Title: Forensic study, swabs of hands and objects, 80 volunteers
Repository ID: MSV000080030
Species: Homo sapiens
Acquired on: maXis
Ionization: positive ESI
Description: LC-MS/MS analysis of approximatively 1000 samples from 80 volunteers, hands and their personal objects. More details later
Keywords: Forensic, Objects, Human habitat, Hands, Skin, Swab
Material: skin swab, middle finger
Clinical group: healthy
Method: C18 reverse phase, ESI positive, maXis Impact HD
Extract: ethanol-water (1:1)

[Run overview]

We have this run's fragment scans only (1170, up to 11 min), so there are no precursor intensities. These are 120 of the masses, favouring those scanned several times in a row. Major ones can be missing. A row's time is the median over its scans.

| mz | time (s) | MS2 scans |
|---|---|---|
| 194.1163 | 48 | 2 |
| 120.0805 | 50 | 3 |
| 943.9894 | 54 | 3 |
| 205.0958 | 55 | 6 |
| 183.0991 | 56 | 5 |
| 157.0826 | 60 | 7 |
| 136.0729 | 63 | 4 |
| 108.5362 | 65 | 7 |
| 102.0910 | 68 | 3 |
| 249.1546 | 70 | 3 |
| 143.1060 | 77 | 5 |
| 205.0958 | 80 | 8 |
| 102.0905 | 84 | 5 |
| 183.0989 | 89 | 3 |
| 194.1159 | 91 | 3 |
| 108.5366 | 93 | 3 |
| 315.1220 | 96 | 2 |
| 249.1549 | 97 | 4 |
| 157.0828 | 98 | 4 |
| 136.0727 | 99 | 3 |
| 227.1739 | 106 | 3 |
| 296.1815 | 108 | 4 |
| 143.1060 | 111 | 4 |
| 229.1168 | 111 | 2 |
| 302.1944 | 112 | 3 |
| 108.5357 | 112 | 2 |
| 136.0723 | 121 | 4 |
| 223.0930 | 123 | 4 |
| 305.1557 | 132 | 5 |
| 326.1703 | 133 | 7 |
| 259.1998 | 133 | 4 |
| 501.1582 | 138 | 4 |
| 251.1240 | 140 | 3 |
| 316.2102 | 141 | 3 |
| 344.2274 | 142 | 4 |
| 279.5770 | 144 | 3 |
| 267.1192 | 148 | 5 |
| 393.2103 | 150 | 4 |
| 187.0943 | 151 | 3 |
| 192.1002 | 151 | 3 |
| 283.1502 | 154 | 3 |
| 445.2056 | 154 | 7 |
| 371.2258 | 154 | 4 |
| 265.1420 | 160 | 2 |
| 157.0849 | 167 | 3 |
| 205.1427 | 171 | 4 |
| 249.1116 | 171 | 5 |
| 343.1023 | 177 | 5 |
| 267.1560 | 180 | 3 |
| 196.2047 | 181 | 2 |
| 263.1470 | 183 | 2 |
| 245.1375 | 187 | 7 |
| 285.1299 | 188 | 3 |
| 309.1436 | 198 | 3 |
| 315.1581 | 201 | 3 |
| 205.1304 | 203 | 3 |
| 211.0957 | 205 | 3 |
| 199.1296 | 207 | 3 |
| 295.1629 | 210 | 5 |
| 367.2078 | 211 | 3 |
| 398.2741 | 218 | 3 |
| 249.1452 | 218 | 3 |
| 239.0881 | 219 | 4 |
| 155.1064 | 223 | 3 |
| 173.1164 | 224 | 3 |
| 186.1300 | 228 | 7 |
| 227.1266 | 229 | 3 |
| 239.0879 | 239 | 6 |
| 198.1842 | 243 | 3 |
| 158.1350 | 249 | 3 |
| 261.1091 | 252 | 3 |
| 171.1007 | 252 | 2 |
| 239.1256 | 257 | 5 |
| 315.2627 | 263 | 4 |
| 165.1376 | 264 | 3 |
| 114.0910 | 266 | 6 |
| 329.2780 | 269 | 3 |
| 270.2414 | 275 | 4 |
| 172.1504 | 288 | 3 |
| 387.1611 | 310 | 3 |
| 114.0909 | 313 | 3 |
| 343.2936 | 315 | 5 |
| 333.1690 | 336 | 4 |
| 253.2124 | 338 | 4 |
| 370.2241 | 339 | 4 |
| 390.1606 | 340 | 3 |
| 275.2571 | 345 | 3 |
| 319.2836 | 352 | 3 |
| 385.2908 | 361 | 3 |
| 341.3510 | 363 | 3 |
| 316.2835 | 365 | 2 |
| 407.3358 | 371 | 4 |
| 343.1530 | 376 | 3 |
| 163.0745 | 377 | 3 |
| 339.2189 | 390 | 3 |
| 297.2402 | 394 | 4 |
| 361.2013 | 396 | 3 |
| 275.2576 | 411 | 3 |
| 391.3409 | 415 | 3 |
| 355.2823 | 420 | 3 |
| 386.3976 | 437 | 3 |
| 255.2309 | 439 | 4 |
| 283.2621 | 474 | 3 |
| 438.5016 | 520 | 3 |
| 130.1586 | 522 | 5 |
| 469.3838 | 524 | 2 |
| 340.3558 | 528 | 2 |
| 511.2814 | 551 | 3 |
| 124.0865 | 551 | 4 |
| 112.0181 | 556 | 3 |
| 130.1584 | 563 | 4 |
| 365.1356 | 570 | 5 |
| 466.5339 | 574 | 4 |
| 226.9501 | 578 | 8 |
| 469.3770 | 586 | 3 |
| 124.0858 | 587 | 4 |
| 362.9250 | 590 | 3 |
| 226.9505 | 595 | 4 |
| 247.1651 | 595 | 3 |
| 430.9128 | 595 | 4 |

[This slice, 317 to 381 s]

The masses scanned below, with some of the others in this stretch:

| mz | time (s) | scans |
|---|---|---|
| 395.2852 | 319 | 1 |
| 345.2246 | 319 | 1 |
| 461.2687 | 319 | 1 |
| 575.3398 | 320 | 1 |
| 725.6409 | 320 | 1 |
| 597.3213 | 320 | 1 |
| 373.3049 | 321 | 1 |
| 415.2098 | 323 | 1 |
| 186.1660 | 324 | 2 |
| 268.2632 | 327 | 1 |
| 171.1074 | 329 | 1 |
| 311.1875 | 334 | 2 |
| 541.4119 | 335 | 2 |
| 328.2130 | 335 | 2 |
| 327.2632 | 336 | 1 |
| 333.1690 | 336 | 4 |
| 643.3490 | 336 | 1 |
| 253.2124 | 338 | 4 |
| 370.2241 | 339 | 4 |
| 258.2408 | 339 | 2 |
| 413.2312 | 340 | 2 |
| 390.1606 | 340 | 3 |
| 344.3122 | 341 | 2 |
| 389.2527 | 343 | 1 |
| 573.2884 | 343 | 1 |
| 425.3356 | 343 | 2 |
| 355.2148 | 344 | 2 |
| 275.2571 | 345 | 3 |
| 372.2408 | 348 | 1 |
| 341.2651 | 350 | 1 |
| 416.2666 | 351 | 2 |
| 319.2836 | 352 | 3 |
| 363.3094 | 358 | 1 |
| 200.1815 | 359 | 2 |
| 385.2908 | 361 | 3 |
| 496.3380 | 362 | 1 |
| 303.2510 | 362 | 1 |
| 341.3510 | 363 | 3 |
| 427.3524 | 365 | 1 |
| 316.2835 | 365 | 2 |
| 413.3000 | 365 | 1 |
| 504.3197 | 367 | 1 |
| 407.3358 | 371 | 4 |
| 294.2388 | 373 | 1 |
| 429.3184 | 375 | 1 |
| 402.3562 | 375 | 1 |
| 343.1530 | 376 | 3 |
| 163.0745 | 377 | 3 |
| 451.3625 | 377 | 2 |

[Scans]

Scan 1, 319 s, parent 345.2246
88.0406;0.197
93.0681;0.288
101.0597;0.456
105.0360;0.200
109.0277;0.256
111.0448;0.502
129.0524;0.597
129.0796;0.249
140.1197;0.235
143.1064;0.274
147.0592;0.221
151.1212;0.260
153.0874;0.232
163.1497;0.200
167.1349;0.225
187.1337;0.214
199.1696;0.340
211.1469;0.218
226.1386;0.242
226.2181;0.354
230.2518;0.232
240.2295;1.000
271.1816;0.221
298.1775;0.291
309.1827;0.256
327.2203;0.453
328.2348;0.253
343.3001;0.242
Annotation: Composition C18H33O6+; not identified further. This scan alone may not settle the call. Some main peaks are unassigned, so the spectrum may be mixed.

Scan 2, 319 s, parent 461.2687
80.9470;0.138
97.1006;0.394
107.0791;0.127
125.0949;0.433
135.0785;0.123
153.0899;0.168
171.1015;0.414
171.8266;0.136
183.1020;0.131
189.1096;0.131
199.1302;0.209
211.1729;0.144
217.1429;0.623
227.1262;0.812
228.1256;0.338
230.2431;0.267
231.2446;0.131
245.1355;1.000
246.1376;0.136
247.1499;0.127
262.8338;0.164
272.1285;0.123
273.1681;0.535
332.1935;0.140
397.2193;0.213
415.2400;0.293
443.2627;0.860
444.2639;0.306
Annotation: Ion formula probably C23H41O9+. Some main peaks are unassigned, so the spectrum may be mixed.

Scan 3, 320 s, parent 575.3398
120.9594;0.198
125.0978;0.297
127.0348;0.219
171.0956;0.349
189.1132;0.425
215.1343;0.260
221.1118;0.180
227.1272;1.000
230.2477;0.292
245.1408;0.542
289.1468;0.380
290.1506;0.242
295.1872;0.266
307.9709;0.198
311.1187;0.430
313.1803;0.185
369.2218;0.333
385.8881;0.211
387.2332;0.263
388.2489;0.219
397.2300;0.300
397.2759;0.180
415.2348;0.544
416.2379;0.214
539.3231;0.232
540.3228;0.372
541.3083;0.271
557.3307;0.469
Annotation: Composition C29H51O11+; not identified further. This scan alone may not settle the call. Some main peaks are unassigned, so the spectrum may be mixed.

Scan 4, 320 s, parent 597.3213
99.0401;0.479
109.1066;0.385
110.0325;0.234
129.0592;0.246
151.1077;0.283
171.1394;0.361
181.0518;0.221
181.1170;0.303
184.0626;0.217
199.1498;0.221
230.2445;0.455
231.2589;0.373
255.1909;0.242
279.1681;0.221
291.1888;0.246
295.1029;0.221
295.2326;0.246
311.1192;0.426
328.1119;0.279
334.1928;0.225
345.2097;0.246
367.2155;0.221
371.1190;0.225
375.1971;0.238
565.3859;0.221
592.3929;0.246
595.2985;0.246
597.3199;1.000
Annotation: Ion formula probably C29H50NaO11+. Another ion of the same compound would help confirm this. Some main peaks are unassigned, so the spectrum may be mixed.

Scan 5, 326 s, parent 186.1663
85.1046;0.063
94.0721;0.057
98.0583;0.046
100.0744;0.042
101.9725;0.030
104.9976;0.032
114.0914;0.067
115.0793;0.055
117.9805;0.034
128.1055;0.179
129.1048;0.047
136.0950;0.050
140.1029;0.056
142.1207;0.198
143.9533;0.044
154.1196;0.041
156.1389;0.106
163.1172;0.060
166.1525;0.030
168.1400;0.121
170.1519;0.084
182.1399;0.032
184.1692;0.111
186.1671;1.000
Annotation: No formula scored well. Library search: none.

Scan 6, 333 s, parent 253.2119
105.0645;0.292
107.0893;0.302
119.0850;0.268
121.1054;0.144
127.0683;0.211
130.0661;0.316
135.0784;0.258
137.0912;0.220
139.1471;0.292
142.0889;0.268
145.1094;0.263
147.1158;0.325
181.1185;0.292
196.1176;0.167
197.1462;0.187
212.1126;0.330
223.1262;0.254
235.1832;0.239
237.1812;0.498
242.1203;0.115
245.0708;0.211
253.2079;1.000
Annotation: No formula scored well. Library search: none.

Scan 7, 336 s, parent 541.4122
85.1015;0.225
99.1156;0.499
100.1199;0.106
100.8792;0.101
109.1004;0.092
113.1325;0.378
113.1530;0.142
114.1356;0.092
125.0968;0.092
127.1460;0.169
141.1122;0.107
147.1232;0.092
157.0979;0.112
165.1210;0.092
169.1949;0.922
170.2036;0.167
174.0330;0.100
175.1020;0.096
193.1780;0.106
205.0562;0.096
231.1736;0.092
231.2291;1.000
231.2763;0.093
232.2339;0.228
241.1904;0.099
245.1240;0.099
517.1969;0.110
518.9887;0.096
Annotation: Small ions: 169.1949 C12H25+, 147.1232 C5H15N4O+, 125.0968 C8H13O+, 113.1325 C8H17+, 109.1004 C8H13+, 99.1156 C7H15+, 85.1015 C6H13+. No formula scored well. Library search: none.

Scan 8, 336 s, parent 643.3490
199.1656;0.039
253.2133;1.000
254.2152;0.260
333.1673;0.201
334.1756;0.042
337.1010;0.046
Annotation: Composition C28H60NaO10S2+; not identified further. Class: Organic sulfuric acids and derivatives.
Peak formulas, by exact mass: 253.2133 C14H30NaO2+

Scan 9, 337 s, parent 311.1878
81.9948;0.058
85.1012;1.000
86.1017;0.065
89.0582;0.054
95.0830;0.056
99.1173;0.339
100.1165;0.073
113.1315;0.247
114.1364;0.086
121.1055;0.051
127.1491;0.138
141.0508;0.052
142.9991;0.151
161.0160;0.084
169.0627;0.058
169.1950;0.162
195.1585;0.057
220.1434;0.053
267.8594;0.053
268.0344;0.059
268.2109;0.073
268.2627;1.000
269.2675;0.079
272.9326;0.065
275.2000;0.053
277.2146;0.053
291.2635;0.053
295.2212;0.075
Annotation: Small ions: 169.1950 C12H25+, 113.1315 C8H17+, 99.1173 C7H15+, 85.1012 C6H13+. No formula scored well. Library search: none.

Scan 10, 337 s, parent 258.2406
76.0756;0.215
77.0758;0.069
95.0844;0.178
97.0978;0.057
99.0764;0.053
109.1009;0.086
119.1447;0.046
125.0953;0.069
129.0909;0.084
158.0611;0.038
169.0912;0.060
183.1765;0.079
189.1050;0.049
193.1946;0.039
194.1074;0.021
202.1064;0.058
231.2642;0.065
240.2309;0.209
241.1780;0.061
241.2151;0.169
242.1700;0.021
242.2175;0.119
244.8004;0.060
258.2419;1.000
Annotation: Ion C15H32NO2+, likely [M+H]+ of C15H31NO2; structure open.
Peak formulas, by exact mass: 76.0756 C3H10NO+ | 95.0844 C7H11+ | 109.1009 C8H13+ | 125.0953 C8H13O+ | 129.0909 C7H13O2+ | 193.1946 C14H25+ | 240.2309 C15H30NO+ (H2O lost) | 241.2151 C15H29O2+ (NH3 lost) | 258.2419 precursor
Chance of each structure for C15H31NO2 [M+H]+: NAE 13:0, CCCCCCCCCCCCC(=O)NCCO, p=37% | Lauric isopropanolamide, CCCCCCCCCCCC(=O)NCC(C)O, p=8% | other, p=55%

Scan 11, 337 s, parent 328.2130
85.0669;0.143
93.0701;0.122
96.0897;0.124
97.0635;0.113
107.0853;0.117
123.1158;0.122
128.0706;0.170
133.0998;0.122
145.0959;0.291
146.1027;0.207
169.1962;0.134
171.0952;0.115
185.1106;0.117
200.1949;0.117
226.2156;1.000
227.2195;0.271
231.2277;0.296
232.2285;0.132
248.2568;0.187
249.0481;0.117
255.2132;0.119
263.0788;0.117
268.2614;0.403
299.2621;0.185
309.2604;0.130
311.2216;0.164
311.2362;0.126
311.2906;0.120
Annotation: Neutral losses: SO3 to 248.2568. Small ions: 107.0853 C8H11+, 93.0701 C7H9+. No formula scored well. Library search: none.

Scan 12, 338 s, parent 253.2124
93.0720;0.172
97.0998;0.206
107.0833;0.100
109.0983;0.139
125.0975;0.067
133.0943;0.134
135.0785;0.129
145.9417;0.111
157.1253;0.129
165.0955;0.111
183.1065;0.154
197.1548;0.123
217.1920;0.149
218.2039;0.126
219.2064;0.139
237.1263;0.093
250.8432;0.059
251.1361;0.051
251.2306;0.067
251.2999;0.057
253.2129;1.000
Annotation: Neutral losses: 2 H2O to 217.1920. No formula scored well. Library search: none.

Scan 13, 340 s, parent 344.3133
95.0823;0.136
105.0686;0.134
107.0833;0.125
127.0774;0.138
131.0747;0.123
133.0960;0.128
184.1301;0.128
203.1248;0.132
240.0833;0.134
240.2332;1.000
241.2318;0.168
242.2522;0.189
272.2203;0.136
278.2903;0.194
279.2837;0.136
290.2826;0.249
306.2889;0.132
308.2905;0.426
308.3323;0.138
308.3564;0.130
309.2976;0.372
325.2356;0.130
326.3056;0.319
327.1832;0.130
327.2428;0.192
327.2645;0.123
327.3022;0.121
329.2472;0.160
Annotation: Ion formula probably C20H42NO3+. Some main peaks are unassigned, so the spectrum may be mixed.

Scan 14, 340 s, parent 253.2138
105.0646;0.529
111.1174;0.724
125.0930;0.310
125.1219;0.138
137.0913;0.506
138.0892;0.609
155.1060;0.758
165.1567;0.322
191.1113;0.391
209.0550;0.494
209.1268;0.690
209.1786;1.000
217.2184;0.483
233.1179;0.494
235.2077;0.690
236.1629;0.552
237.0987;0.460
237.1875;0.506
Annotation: No formula scored well. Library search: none.

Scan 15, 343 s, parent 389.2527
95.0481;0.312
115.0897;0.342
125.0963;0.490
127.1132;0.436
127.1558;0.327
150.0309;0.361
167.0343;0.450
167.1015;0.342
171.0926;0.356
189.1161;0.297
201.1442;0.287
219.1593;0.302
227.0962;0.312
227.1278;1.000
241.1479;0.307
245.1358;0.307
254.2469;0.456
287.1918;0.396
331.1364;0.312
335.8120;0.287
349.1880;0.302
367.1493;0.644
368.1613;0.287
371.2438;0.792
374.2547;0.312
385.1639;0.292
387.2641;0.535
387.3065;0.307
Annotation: Ion formula probably C20H37O7+. Some main peaks are unassigned, so the spectrum may be mixed.

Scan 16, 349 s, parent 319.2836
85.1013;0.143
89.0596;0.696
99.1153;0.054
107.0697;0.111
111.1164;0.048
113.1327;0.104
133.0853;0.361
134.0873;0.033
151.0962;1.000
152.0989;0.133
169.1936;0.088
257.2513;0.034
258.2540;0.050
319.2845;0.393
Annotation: Composition C18H39O4+; not identified further. Class: Organooxygen compounds.
Peak formulas, by exact mass: 85.1013 C6H13+ | 107.0697 C4H11O3+ | 111.1164 C8H15+ | 113.1327 C8H17+ | 151.0962 C6H15O4+ | 169.1936 C12H25+ | 319.2845 precursor

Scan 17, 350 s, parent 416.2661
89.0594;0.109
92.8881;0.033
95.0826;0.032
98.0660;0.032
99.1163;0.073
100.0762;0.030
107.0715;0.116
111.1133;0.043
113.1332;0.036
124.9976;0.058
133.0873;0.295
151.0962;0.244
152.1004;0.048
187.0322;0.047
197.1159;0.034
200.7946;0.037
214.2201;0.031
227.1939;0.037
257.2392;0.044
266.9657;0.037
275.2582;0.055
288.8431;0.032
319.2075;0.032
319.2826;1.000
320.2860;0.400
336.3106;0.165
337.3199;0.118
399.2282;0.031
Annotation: Composition C18H42NO7S+; not identified further.
Peak formulas, by exact mass: 89.0594 C4H9O2+ | 99.1163 C7H15+ | 151.0962 C6H15O4+ | 275.2582 C16H35O3+ | 319.2826 C18H39O4+ (H3NO3S lost)

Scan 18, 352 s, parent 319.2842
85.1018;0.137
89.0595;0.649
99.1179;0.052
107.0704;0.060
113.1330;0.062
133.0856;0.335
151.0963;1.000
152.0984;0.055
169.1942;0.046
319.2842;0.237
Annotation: Composition C18H39O4+; not identified further. Class: Organooxygen compounds.
Peak formulas, by exact mass: 85.1018 C6H13+ | 107.0704 C4H11O3+ | 113.1330 C8H17+ | 151.0963 C6H15O4+ | 169.1942 C12H25+ | 319.2842 precursor

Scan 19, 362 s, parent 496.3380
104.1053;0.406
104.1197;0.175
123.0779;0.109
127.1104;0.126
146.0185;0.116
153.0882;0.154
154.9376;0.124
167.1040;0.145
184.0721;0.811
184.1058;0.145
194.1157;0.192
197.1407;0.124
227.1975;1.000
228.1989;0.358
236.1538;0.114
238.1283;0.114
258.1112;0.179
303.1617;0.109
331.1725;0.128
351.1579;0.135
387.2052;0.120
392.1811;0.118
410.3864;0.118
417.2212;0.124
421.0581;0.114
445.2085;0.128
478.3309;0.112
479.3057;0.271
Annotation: Lipid: LPC 16:0 (C24H50NO7P, [M+H]+).
Peak formulas, by exact mass: 127.1104 C8H15O+ | 154.9376 CO7P+ | 184.0721 C5H15NO4P+ | 194.1157 C11H16NO2+ | 478.3309 C24H49NO6P+ (H2O lost)

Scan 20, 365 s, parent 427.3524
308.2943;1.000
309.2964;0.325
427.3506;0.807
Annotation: Tentatively CCCCCCCCC=CCCCCCCCC(=O)NCCN(CCO)CC(=O)O or a related isomer (C24H46N2O4, [M+H]+). Class: Carboxylic acids and derivatives.
Peak formulas, by exact mass: 308.2943 C20H38NO+ | 427.3506 precursor

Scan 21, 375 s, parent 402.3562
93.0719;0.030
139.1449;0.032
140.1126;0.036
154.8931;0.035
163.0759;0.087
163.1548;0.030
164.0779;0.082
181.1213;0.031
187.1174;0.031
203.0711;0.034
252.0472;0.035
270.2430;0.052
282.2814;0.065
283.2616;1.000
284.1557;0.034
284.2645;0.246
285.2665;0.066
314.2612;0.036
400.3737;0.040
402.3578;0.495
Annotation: Ion formula probably C23H48NO4+.
Peak formulas, by exact mass: 270.2430 C16H32NO2+ | 283.2616 C18H35O2+ | 402.3578 precursor

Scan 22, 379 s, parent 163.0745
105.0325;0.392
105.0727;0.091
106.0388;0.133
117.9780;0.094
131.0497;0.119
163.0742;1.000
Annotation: Ion C10H11O2+, likely [M+H]+ of C10H10O2; structure open.
Peak formulas, by exact mass: 105.0325 C7H5O+ (C3H6O lost) | 131.0497 C9H7O+ (CH4O lost) | 163.0742 precursor
Chance of each structure for C10H10O2 [M+H]+: Benzoylacetone, CC(=O)CC(=O)c1ccccc1, p=30% | 1-hexa-1,3,5-triynoxybutan-2-ol, C#CC#CC#COCC(O)CC, p=12% | Allyl benzoate, C=CCOC(=O)c1ccccc1, p=8% | other, p=50%

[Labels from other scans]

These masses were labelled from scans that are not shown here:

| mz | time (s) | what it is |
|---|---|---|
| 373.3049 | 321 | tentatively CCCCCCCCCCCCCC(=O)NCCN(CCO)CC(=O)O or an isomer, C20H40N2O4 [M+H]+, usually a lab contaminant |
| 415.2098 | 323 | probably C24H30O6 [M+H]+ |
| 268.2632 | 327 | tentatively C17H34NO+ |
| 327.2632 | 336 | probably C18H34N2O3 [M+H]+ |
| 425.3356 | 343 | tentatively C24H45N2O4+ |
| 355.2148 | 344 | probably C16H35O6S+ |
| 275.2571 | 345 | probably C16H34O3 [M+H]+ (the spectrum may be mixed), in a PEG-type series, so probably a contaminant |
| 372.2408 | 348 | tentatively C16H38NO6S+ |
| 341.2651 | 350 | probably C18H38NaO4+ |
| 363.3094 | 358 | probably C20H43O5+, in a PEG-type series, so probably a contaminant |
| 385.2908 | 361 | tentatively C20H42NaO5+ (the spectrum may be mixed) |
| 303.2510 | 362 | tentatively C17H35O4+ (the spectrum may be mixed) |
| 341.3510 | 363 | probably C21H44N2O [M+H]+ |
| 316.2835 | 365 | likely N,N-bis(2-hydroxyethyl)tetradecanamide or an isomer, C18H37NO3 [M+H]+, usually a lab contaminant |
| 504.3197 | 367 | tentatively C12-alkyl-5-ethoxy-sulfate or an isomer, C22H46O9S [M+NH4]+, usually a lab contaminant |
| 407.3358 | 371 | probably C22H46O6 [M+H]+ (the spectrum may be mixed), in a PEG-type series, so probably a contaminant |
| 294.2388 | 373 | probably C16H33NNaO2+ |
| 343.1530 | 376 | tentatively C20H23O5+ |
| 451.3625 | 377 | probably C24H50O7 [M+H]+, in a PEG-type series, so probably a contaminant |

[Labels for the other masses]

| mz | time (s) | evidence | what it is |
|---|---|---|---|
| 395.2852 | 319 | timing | probably [M+Na]+ of the molecule that gives 373.3049 (tentatively CCCCCCCCCCCCCC(=O)NCCN(CCO)CC(=O)O or an isomer), usually a lab contaminant |
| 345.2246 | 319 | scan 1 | probably C18H33O6+ (the spectrum may be mixed) |
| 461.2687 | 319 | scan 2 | tentatively C23H41O9+ (the spectrum may be mixed) |
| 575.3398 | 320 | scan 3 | probably C29H51O11+ (the spectrum may be mixed) |
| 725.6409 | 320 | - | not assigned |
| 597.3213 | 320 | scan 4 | tentatively C29H50NaO11+ (the spectrum may be mixed) |
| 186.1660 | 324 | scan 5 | not assigned |
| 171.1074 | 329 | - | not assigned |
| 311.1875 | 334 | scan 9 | not assigned |
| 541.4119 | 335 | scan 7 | not assigned |
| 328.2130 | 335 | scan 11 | not assigned |
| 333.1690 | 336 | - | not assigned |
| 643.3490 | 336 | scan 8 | C28H60NaO10S2+ |
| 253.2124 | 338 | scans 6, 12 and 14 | not assigned |
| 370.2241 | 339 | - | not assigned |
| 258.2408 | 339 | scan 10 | probably C15H31NO2 [M+H]+ |
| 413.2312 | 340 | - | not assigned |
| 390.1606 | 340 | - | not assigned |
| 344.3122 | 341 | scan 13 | tentatively C20H42NO3+ (the spectrum may be mixed) |
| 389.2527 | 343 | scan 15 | tentatively C20H37O7+ (the spectrum may be mixed) |
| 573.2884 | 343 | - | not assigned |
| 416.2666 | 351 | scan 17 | C18H42NO7S+ |
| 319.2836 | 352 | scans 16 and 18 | C18H39O4+, in a PEG-type series, so probably a contaminant |
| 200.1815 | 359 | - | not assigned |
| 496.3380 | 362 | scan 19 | LPC 16:0, C24H50NO7P [M+H]+ |
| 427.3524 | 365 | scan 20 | tentatively CCCCCCCCC=CCCCCCCCC(=O)NCCN(CCO)CC(=O)O or an isomer, C24H46N2O4 [M+H]+, usually a lab contaminant |
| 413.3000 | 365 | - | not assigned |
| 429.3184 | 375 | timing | probably [M+Na]+ of the molecule that gives 407.3358 (C22H46O6), in a PEG-type series, so probably a contaminant |
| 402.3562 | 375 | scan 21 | tentatively C23H48NO4+ |
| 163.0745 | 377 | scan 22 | probably C10H10O2 [M+H]+ |

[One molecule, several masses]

- At 321 s, 2 masses probably come from one molecule, tentatively CCCCCCCCCCCCCC(=O)NCCN(CCO)CC(=O)O or an isomer (C20H40N2O4), usually a lab contaminant: 373.3049 [M+H]+ and 395.2852 [M+Na]+.
- At 371 s, 2 masses probably come from one molecule, C22H46O6, in a PEG-type series, so probably a contaminant: 407.3358 [M+H]+ and 429.3184 [M+Na]+.